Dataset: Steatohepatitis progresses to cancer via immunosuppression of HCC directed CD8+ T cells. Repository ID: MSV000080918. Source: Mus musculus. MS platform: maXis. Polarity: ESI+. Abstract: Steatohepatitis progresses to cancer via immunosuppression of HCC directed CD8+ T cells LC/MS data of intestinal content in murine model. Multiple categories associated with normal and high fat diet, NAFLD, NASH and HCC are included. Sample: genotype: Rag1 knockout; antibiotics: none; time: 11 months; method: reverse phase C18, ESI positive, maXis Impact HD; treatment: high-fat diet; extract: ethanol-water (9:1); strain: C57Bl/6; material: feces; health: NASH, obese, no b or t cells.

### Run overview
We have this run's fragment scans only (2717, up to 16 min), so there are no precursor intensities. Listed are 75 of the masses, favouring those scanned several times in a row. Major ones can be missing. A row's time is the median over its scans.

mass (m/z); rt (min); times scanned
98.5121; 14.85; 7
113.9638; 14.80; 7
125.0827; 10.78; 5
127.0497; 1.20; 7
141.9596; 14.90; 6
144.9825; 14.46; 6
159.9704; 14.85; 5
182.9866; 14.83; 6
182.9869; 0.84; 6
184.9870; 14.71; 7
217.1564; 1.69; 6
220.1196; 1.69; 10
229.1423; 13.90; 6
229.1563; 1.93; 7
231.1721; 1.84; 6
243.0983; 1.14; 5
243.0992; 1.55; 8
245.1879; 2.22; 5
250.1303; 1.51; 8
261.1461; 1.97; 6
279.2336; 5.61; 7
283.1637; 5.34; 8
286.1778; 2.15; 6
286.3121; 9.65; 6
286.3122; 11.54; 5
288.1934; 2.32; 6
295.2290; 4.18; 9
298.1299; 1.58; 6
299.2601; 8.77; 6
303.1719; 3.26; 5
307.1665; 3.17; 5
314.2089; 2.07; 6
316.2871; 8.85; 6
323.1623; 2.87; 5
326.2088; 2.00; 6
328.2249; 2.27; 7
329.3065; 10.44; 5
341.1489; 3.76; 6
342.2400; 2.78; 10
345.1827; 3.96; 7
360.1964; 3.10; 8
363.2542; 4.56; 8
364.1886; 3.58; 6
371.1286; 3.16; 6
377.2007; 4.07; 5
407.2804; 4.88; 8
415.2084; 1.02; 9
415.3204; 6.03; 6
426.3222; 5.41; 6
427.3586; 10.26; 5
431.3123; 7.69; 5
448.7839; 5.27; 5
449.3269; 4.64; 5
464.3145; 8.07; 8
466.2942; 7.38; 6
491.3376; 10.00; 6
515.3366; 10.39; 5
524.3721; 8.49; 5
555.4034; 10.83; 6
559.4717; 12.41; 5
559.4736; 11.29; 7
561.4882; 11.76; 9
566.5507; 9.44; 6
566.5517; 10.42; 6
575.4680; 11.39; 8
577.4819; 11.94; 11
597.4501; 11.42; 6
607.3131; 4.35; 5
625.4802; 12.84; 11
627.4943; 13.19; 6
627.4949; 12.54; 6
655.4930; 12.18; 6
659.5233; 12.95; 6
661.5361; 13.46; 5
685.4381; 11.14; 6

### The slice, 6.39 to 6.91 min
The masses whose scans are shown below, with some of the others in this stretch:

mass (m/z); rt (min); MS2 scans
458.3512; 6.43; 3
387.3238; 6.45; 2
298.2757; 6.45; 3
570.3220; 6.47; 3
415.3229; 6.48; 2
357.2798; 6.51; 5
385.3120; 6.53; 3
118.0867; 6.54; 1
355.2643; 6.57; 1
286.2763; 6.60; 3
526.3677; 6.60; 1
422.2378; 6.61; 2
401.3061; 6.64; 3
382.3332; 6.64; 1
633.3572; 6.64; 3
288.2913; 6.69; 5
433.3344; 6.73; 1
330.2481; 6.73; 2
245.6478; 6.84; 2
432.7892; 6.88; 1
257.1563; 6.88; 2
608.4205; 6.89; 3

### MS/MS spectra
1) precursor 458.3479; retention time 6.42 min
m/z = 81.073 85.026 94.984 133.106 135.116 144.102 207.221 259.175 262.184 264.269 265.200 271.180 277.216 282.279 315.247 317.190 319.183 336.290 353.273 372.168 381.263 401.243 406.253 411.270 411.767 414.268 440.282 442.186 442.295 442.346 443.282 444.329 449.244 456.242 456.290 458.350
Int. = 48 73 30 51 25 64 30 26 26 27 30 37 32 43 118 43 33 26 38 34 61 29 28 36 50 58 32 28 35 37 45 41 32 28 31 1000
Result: Ion formula probably C25H48NO6+. A better scan would help confirm this.

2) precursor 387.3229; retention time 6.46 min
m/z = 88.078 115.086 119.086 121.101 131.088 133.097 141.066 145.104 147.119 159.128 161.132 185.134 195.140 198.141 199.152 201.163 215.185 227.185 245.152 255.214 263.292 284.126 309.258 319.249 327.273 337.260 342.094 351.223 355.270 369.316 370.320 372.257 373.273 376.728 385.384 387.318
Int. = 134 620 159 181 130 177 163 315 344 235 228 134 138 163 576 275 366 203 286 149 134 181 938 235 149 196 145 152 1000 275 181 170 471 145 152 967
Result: Ion formula probably C21H43N2O4+. A better scan would help confirm this.

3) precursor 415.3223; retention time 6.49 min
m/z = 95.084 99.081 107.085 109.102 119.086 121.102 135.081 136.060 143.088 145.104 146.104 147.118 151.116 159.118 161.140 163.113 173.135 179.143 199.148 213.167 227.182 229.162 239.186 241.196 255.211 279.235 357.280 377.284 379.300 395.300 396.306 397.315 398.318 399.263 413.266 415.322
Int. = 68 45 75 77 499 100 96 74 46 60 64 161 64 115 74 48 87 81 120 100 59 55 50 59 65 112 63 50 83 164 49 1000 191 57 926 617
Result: Ion formula probably C27H43O3+.

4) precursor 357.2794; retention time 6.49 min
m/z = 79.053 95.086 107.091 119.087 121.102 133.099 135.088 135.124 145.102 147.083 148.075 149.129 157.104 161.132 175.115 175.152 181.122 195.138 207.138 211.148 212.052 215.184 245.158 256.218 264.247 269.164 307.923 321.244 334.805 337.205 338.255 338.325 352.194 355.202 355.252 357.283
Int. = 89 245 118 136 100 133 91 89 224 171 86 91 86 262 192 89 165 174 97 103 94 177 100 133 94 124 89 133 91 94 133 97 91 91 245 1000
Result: Ion formula C24H37O2+; adduct and structure open. A better scan would help confirm this.

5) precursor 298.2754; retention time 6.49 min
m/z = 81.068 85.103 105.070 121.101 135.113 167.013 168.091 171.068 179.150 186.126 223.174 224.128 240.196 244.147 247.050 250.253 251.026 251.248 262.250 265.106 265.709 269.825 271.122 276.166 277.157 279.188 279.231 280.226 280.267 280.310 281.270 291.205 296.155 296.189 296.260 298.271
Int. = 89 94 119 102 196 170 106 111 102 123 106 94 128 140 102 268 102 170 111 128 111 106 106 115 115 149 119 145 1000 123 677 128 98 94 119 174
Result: Ion formula probably C18H36NO2+.

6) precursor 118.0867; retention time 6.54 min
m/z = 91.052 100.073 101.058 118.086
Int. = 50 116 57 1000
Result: Ion formula probably C5H12NO2+.

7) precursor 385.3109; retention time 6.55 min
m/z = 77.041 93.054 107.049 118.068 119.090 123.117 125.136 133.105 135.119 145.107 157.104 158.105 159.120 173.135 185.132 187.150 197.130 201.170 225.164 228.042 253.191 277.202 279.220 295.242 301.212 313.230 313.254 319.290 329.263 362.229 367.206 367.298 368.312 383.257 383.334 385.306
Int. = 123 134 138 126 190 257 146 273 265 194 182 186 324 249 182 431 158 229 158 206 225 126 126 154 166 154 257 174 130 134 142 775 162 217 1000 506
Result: Ion formula probably C26H41O2+. Much of the strong signal is not assigned to this ion.

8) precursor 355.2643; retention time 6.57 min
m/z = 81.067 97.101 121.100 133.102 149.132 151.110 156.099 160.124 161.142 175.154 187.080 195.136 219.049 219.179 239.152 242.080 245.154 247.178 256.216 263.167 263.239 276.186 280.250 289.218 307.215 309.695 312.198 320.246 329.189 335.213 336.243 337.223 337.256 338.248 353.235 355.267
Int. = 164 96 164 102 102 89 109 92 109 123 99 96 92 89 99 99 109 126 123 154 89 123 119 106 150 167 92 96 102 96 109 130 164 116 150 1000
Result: Ion formula C24H35O2+; adduct and structure open. A better scan would help confirm this.

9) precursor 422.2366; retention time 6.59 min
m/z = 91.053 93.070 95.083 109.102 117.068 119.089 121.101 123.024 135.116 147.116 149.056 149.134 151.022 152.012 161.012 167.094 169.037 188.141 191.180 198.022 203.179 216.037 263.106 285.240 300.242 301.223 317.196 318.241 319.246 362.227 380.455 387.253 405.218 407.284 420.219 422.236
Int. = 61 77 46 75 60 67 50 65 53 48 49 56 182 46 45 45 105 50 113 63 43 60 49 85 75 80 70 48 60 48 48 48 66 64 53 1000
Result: Tentatively LTE4, CCCCCC=CCC=CC=CC=CC(SCC(N)C(=O)O)C(O)CCCC(=O)O or a related isomer (C23H37NO5S, [M+H-H2O]+). A better scan would help confirm this. Confidence 0.50.
Fragment ions: m/z 422.236 C23H36NO4S+ (precursor) | m/z 319.246 C21H35S+ (C2HNO4 lost) | m/z 318.241 C20H32NO2+ (C3H4O2S lost) | m/z 317.196 C20H29OS+ (C3H7NO3 lost) | m/z 285.240 C17H33O3+ (C6H3NOS lost) | m/z 203.179 C15H23+ | m/z 198.022 C8H8NO3S+ | m/z 191.180 C14H23+ | m/z 151.022 C8H7OS+ | m/z 147.116 C11H15+ | m/z 135.116 C10H15+ | m/z 121.101 C9H13+ | m/z 119.089 C6H15S+ | m/z 117.068 C9H9+ | m/z 109.102 C8H13+ | m/z 93.070 C7H9+ | m/z 91.053 C7H7+

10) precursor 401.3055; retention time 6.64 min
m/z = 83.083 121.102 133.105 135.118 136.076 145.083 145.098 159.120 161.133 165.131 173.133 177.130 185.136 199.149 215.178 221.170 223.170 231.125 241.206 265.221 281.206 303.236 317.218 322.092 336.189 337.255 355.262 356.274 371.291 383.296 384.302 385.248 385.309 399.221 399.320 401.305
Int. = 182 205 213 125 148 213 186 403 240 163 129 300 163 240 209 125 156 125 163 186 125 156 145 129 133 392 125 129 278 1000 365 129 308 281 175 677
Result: Ion formula probably C26H41O3+.

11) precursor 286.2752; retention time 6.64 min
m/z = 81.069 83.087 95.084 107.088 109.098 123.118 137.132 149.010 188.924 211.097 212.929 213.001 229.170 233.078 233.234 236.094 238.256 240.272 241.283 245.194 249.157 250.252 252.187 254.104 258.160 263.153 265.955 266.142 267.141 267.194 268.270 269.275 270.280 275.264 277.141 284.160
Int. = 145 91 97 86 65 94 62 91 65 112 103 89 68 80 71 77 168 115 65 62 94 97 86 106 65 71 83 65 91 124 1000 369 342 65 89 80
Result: Ion formula probably C17H36NO2+. Much of the strong signal is not assigned to this ion.

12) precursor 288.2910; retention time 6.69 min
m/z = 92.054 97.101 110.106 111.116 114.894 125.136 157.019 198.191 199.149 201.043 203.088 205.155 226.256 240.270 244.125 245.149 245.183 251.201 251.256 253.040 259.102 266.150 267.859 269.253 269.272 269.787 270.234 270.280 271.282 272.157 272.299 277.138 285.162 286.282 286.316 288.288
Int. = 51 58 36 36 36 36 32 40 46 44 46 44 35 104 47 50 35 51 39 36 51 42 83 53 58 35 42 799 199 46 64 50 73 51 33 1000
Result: Ion formula probably C17H38NO2+. Confidence 0.61.
Fragment ions: m/z 288.288 C17H38NO2+ (precursor) | m/z 270.280 C17H36NO+ (H2O lost) | m/z 240.270 C16H34N+ (CH4O2 lost) | m/z 111.116 C8H15+ | m/z 97.101 C7H13+

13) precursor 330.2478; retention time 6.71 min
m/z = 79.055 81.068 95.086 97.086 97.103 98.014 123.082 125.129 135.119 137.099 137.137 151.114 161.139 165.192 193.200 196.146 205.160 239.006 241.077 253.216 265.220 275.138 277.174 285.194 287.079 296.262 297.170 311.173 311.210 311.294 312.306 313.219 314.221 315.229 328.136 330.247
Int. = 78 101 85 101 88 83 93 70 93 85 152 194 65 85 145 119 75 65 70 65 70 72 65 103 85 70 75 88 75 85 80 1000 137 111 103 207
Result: Ion formula probably C18H36NO2S+. A better scan would help confirm this.

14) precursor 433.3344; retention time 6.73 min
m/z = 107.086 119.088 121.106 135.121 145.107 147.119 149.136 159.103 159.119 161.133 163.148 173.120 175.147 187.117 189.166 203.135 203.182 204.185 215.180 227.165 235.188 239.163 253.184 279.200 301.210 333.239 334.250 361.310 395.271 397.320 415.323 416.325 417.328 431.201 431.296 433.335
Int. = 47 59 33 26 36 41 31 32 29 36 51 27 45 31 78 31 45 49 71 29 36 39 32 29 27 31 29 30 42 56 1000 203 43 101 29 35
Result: C27H45O4+; most likely C27H44O4 as [M+H]+. No structure assigned. Confidence 0.71.
Fragment ions: m/z 433.335 C27H45O4+ (precursor) | m/z 415.323 C27H43O3+ (H2O lost) | m/z 215.180 C16H23+ | m/z 175.147 C13H19+ | m/z 163.148 C12H19+ | m/z 107.086 C8H11+

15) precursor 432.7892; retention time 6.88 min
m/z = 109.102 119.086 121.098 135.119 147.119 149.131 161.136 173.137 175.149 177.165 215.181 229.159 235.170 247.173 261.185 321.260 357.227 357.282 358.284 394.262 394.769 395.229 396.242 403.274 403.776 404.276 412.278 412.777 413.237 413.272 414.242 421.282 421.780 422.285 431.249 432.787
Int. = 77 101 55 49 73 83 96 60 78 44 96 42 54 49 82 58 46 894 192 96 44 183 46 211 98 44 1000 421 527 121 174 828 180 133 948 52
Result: Fragments with one fitting formula: 119.086 C9H11+, 109.102 C8H13+.

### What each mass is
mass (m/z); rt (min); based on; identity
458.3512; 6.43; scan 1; tentatively C25H48NO6+
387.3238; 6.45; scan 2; tentatively C21H43N2O4+
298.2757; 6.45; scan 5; tentatively C18H36NO2+
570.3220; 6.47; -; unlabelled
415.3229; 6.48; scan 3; tentatively C27H43O3+
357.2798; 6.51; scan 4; probably C24H37O2+
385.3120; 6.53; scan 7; tentatively C26H41O2+ (the spectrum may be mixed)
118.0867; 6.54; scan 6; tentatively C5H12NO2+
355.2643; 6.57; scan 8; probably C24H35O2+
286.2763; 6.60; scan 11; tentatively C17H36NO2+ (the spectrum may be mixed)
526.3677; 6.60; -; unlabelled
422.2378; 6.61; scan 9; tentatively LTE4 or an isomer, C23H37NO5S [M+H-H2O]+
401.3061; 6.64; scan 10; tentatively C26H41O3+
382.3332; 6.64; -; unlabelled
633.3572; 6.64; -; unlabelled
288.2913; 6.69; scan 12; tentatively C17H38NO2+
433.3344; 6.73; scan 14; probably C27H44O4 [M+H]+
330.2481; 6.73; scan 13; tentatively C18H36NO2S+
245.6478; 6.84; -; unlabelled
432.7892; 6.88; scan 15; unlabelled
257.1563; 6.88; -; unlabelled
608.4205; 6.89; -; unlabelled